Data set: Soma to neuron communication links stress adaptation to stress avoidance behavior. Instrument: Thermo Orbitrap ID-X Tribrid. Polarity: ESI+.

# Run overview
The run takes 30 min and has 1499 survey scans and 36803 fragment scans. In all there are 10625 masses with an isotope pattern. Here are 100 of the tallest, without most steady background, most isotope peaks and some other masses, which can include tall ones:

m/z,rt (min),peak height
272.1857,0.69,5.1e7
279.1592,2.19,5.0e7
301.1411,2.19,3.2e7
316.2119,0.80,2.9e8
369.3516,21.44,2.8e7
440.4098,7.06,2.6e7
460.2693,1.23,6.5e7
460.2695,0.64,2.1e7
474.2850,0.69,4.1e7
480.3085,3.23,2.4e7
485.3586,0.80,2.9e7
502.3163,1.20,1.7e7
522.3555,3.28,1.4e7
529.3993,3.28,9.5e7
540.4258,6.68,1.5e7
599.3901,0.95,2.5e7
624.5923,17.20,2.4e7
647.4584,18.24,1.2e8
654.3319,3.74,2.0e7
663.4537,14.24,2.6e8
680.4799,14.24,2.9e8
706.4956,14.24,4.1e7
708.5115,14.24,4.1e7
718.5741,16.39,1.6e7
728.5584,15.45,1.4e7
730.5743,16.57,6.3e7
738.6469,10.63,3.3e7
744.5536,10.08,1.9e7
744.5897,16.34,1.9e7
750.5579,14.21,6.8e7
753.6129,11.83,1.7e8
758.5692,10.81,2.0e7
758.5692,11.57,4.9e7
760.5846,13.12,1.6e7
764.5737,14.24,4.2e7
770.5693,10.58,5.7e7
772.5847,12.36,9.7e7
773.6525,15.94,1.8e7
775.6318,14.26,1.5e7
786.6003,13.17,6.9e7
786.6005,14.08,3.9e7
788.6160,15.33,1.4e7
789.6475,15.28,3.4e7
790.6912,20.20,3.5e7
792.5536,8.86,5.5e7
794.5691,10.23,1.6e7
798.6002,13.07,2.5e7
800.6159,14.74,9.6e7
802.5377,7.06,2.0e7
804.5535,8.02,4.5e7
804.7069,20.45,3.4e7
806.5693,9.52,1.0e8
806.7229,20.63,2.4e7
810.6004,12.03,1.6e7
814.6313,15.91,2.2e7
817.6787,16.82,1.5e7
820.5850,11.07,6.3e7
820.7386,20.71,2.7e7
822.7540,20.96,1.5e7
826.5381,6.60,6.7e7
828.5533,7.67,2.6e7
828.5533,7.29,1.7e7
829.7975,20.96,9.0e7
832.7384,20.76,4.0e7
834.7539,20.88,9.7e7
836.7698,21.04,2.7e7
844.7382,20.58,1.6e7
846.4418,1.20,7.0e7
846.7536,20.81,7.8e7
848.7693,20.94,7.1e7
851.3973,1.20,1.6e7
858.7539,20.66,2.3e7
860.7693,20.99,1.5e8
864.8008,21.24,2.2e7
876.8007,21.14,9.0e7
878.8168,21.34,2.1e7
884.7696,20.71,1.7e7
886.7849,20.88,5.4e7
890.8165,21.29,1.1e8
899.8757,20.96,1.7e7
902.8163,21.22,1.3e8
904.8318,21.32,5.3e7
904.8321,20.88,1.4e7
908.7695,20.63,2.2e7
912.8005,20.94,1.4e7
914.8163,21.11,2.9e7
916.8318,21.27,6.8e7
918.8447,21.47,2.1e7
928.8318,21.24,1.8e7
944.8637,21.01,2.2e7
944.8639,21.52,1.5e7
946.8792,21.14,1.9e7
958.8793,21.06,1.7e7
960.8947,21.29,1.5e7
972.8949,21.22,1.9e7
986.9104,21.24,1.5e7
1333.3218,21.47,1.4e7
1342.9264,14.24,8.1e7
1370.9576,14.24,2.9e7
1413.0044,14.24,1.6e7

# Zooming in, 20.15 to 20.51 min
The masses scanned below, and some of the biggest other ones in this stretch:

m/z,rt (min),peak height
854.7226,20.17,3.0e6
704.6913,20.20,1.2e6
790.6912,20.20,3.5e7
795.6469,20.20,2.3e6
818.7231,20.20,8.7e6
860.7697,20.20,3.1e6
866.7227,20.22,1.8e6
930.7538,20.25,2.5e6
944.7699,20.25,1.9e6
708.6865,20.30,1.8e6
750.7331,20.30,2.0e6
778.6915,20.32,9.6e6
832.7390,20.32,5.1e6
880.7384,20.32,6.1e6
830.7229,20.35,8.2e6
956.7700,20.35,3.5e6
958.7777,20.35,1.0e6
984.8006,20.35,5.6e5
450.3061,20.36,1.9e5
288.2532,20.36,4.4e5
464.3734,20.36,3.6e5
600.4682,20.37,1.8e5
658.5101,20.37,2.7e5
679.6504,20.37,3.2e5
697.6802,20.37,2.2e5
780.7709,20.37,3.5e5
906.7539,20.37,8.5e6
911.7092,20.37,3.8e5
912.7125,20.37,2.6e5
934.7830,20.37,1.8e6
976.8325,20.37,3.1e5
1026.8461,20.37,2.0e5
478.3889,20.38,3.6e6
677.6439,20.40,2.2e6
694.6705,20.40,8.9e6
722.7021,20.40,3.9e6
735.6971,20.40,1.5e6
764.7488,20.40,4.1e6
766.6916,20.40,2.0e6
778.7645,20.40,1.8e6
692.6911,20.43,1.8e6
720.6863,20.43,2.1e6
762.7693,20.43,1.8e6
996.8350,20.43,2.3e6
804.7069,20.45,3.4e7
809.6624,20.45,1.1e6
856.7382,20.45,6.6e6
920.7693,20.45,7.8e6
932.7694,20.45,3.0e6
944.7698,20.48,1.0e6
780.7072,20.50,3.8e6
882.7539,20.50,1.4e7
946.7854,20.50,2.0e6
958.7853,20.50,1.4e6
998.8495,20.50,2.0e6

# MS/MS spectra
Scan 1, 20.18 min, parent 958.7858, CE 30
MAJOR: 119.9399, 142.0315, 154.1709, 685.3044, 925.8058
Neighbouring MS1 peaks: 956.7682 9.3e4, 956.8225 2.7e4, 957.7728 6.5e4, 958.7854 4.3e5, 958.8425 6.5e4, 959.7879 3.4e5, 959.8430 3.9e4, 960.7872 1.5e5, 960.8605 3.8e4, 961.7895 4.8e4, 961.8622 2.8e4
Ion formula probably C62H104NO6+. This scan alone may not settle the call. Some main peaks are unassigned, so the spectrum may be mixed.

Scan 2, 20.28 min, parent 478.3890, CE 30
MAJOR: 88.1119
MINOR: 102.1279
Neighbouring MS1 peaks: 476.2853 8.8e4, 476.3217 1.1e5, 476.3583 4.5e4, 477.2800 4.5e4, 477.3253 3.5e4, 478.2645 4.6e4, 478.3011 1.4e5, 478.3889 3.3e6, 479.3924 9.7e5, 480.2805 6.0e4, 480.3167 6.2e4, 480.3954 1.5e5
Composition C29H52NO4+; not identified further. Confidence 0.97.
Assigned peaks: m/z 88.1119 C5H14N+

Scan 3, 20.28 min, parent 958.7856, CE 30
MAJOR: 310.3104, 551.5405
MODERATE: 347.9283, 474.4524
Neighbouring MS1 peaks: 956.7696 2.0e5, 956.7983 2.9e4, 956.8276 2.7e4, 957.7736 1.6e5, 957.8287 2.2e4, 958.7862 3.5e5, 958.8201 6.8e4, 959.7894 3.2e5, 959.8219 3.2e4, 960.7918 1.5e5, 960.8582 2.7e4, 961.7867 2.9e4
Composition C62H104NO6+; not identified further. Confidence 0.90.
Assigned peaks: m/z 310.3104 C20H40NO+; m/z 474.4524 C28H60NO4+; m/z 551.5405 C36H71O3+

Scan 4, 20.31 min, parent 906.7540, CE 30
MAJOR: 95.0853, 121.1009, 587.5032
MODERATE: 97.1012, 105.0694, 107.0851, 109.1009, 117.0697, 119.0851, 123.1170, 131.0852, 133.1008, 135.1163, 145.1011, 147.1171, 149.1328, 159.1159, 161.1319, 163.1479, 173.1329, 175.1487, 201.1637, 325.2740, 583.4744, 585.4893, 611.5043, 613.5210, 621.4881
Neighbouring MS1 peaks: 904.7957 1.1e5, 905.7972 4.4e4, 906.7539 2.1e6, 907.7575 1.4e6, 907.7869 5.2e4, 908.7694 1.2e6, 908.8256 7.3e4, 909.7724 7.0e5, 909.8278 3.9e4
Composition C58H100NO6+; not identified further. Confidence 0.99. Class: Glycerolipids.
Assigned peaks: m/z 95.0853 C7H11+; m/z 97.1012 C7H13+; m/z 105.0694 C8H9+; m/z 107.0851 C8H11+; m/z 109.1009 C8H13+; m/z 117.0697 C9H9+; m/z 119.0851 C9H11+; m/z 121.1009 C9H13+; m/z 123.1170 C9H15+; m/z 131.0852 C10H11+; m/z 133.1008 C10H13+; m/z 135.1163 C10H15+; m/z 145.1011 C11H13+; m/z 147.1171 C11H15+; m/z 149.1328 C11H17+; m/z 159.1159 C12H15+; m/z 161.1319 C12H17+; m/z 163.1479 C12H19+; m/z 173.1329 C13H17+; m/z 175.1487 C13H19+; m/z 201.1637 C15H21+; m/z 325.2740 C20H37O3+; m/z 585.4893 C41H63NO+•; m/z 587.5032 C38H67O4+; m/z 613.5210 C43H67NO+•; m/z 621.4881 C41H65O4+

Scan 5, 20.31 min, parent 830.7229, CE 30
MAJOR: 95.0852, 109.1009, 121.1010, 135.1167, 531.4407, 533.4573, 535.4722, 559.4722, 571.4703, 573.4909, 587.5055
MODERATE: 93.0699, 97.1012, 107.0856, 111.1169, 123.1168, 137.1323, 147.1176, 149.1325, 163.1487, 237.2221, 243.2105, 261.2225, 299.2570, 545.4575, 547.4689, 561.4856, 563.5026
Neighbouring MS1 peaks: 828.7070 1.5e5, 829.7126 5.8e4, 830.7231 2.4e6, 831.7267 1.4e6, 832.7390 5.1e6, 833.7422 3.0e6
[M+NH4]+ of TG 49:4, C52H92O6 (rule-based lipid annotation).
Assigned peaks: m/z 93.0699 C7H9+; m/z 95.0852 C7H11+; m/z 97.1012 C7H13+; m/z 107.0856 C8H11+; m/z 109.1009 C8H13+; m/z 111.1169 C8H15+; m/z 121.1010 C9H13+; m/z 123.1168 C9H15+; m/z 135.1167 C10H15+; m/z 137.1323 C10H17+; m/z 149.1325 C11H17+; m/z 163.1487 C12H19+; m/z 243.2105 C18H27+; m/z 299.2570 C18H35O3+; m/z 531.4407 C34H59O4+; m/z 535.4722 C34H63O4+; m/z 559.4722 C36H63O4+; m/z 561.4856 C36H65O4+; m/z 563.5026 C36H67O4+; m/z 571.4703 C37H63O4+

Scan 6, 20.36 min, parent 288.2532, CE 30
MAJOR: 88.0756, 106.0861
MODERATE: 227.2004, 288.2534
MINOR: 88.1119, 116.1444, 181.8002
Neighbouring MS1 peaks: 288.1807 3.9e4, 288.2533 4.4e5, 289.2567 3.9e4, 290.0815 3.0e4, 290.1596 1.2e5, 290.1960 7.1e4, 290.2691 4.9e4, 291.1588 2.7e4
[M+H]+ of C16H33NO3: Lauryl diethanolamide, CCCCCCCCCCCC(=O)N(CCO)CCO, or an isomer much like it. Confidence 0.98. Class: Fatty Acyls.
Assigned peaks: m/z 88.0756 C4H10NO+; m/z 88.1119 C5H14N+; m/z 106.0861 C4H12NO2+ (C12H22O lost); m/z 227.2004 C14H27O2+ (C2H7NO lost); m/z 288.2534 C16H34NO3+ precursor
Chance of each structure for C16H33NO3 [M+H]+: Lauryl diethanolamide, CCCCCCCCCCCC(=O)N(CCO)CCO: 16%; not listed: 84%

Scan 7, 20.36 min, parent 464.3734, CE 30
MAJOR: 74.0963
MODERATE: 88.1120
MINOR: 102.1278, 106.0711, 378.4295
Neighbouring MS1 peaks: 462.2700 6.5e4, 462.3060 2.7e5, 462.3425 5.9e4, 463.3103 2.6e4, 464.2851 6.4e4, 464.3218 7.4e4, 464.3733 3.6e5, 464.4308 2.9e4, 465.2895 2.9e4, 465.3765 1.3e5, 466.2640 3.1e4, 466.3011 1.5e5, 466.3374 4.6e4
Composition C28H50NO4+; not identified further. Confidence 0.93.
Assigned peaks: m/z 74.0963 C4H12N+; m/z 88.1120 C5H14N+; m/z 102.1278 C6H16N+

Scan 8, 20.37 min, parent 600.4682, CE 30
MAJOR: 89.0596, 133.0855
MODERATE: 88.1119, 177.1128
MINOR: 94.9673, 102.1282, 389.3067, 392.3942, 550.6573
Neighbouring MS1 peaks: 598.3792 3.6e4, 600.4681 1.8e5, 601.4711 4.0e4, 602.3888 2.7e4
Composition C30H66NO10+; not identified further. Confidence 0.99. Class: Organooxygen compounds.
Assigned peaks: m/z 89.0596 C4H9O2+; m/z 133.0855 C6H13O3+; m/z 177.1128 C8H17O4+

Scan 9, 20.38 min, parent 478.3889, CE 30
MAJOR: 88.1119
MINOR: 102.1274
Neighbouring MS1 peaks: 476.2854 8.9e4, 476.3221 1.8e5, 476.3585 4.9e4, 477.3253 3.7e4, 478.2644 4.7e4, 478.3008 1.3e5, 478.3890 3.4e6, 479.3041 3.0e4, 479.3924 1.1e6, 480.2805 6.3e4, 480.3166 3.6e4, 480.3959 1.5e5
Composition C29H52NO4+; not identified further. Confidence 0.97.
Assigned peaks: m/z 88.1119 C5H14N+

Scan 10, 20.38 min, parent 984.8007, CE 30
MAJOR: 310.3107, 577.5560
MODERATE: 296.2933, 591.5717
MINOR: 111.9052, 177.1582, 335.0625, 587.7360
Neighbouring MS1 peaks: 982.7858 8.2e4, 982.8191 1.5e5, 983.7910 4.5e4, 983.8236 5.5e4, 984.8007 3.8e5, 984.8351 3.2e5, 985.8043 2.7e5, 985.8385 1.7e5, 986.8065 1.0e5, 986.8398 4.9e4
Ion formula probably C62H107NNaO6+. This ion alone may not settle the call. Confidence 0.68.
Assigned peaks: m/z 310.3107 C20H40NO+; m/z 577.5560 C38H73O3+; m/z 591.5717 C39H75O3+

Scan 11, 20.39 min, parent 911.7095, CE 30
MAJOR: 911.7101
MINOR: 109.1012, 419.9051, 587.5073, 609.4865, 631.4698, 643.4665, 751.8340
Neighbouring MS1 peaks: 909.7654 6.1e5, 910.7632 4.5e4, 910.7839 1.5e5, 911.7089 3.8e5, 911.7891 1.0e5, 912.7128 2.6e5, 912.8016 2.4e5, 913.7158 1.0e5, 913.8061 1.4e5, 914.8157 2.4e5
Ion formula probably C58H96NaO6+.
Assigned peaks: m/z 109.1012 C8H13+; m/z 609.4865 C40H65O4+; m/z 911.7101 C58H96NaO6+ precursor

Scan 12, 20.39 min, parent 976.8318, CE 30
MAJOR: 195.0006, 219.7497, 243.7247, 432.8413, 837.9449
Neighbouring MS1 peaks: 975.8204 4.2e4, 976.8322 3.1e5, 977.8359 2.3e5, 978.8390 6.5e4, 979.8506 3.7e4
Ion formula probably C63H110NO6+. This scan alone may not settle the call. Some main peaks are unassigned, so the spectrum may be mixed.

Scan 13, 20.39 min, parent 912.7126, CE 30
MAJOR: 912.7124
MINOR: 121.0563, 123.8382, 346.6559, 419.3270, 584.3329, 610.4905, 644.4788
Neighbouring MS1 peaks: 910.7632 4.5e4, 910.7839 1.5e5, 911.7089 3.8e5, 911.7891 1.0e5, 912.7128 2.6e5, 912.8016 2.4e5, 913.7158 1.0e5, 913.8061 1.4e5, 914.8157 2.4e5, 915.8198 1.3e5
Composition C58H96NaO6+; not identified further. The selected precursor is its M+1 isotope peak.

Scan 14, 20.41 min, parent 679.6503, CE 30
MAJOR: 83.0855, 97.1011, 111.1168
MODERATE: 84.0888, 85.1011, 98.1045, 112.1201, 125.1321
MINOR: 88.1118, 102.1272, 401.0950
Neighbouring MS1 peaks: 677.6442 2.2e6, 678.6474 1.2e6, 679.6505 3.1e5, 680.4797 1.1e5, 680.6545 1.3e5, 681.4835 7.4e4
Ion formula probably C44H85O4+. The selected precursor is its M+2 isotope peak. Confidence 0.59.

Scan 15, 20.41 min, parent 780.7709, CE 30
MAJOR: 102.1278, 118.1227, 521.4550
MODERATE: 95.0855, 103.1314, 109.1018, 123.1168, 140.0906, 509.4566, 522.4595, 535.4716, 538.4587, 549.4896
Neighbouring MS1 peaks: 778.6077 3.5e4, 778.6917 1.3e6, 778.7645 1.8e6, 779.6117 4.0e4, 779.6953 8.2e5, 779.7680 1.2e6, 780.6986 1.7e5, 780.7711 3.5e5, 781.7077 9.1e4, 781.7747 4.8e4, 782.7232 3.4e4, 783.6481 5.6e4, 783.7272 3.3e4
Ion formula probably C50H100NO4+. The selected precursor is its M+2 isotope peak.

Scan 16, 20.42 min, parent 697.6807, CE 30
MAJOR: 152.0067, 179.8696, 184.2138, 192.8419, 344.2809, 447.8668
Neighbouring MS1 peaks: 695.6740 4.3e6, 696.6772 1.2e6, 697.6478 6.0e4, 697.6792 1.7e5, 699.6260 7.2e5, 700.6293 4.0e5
Ion formula probably C43H89N2O4+. This ion alone may not settle the call.

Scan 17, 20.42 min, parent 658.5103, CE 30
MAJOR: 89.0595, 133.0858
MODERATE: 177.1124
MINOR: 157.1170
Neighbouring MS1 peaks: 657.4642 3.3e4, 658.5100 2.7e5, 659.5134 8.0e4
Ion C33H72NO11+, likely [M+NH4]+ of C33H68O11; structure open. Confidence 0.94. Class: Organooxygen compounds.
Assigned peaks: m/z 89.0595 C4H9O2+; m/z 133.0858 C6H13O3+; m/z 177.1124 C8H17O4+

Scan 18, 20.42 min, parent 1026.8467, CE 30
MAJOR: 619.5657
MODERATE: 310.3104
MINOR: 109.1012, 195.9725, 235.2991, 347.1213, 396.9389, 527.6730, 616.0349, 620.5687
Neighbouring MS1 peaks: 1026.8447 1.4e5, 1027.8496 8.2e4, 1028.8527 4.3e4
Ion formula probably C60H117NO9P+. Confidence 0.65.
Assigned peaks: m/z 109.1012 C8H13+; m/z 310.3104 C20H40NO+; m/z 619.5657 C40H75O4+
Chance of each structure for C60H116NO9P [M+H]+: CCCCCCCCCC=CCCCCC(=O)OCC(COP(=O)(O)OCCNC(=O)CCCCCCCCCCCCCCCCC)OC(=O)CCCCCCCCCCCCCCCCCCCC: 4%; CCCCCCCCCCCC=CCCCCC(=O)OCC(COP(=O)(O)OCCNC(=O)CCCCCCCCCCCCCCCCC)OC(=O)CCCCCCCCCCCCCCCCCC: 4%; CCCCCCCCCCCC=CCCCCC(=O)OC(COC(=O)CCCCCCCCCCCCCCCCCC)COP(=O)(O)OCCNC(=O)CCCCCCCCCCCCCCCCC: 3%; not listed: 89%

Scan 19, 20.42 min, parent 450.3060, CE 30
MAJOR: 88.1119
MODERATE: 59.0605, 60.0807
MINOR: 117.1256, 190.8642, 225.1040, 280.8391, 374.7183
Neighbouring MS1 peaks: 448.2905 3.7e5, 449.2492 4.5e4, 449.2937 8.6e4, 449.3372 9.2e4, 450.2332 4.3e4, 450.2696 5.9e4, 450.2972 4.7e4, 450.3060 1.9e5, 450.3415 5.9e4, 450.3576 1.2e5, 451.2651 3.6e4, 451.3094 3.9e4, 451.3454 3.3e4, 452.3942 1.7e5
Ion formula probably C22H44NO8+. This ion alone may not settle the call. Confidence 0.59. The spectrum may be mixed.
Assigned peaks: m/z 60.0807 C3H10N+; m/z 88.1119 C5H14N+

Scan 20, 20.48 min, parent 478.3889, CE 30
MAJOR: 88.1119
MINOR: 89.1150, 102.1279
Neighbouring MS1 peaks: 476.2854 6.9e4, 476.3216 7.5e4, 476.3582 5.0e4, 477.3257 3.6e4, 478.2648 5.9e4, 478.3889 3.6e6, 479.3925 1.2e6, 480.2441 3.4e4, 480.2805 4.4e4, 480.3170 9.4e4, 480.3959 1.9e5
Composition C29H52NO4+; not identified further. Confidence 0.92. Class: Steroids and steroid derivatives.
Assigned peaks: m/z 88.1119 C5H14N+

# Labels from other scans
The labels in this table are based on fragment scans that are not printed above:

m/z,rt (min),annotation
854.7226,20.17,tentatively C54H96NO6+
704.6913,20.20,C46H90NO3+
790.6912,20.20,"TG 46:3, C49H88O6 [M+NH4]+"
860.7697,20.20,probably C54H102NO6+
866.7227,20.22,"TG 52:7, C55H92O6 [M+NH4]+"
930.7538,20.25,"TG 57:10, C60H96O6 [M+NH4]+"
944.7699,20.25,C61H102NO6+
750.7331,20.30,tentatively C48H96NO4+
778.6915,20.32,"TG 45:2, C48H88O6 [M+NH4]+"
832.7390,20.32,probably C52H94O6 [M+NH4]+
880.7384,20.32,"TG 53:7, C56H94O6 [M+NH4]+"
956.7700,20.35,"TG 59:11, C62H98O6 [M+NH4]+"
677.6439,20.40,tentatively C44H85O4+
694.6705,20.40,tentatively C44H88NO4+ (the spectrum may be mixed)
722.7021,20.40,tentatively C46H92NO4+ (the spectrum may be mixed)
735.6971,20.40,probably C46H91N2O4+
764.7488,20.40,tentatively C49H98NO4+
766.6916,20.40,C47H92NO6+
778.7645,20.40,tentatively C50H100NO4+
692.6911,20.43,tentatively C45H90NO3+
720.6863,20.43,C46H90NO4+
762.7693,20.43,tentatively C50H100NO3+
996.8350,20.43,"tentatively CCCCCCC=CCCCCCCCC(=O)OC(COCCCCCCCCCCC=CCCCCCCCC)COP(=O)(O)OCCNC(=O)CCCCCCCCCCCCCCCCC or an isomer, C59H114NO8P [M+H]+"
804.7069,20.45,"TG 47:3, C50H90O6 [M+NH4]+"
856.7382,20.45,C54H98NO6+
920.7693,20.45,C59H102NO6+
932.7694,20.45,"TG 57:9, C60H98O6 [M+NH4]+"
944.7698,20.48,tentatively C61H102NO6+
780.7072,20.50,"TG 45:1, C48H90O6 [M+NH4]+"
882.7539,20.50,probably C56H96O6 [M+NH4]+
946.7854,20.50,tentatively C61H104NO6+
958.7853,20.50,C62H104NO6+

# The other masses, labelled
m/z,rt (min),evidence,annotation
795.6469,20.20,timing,probably [M+Na]+ of the molecule that gives 790.6912 (TG 46:3)
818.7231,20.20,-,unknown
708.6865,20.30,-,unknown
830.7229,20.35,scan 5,"TG 49:4, C52H92O6 [M+NH4]+"
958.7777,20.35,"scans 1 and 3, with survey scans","probably an isotope peak of 956.7700, and not the ion that its scan alone suggests"
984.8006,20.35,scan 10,tentatively C62H107NNaO6+
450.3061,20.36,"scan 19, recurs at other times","tentatively C22H44NO8+ (the spectrum may be mixed) (perhaps background, or a peak's tail)"
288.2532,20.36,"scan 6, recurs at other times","Lauryl diethanolamide or an isomer, C16H33NO3 [M+H]+, usually a lab contaminant (perhaps background, or a peak's tail)"
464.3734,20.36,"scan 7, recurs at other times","C28H50NO4+ (perhaps background, or a peak's tail)"
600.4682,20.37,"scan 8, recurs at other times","C30H66NO10+ (perhaps background, or a peak's tail)"
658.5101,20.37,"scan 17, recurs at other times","probably C33H68O11 [M+NH4]+ (perhaps background, or a peak's tail)"
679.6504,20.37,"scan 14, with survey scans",probably an isotope peak of 677.6439
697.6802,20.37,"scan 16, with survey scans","probably an isotope peak of 694.6705, and not the ion that its scan alone suggests"
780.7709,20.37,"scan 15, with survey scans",probably an isotope peak of 778.7645
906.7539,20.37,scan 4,C58H100NO6+
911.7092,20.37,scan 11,tentatively C58H96NaO6+
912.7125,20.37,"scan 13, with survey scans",probably an isotope peak of 911.7092
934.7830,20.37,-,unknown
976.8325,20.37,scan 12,tentatively C63H110NO6+ (the spectrum may be mixed)
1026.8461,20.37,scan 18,tentatively C60H117NO9P+
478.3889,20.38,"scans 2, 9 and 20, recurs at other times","C29H52NO4+ (perhaps background, or a peak's tail)"
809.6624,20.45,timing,probably [M+Na]+ of the molecule that gives 804.7069 (TG 47:3)
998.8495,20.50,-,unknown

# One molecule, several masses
- At 20.20 min, 2 masses probably come from one molecule, TG 46:3 (C49H88O6): 790.6912 [M+NH4]+ and 795.6469 [M+Na]+.
- At 20.45 min, 2 masses probably come from one molecule, TG 47:3 (C50H90O6): 804.7069 [M+NH4]+ and 809.6624 [M+Na]+.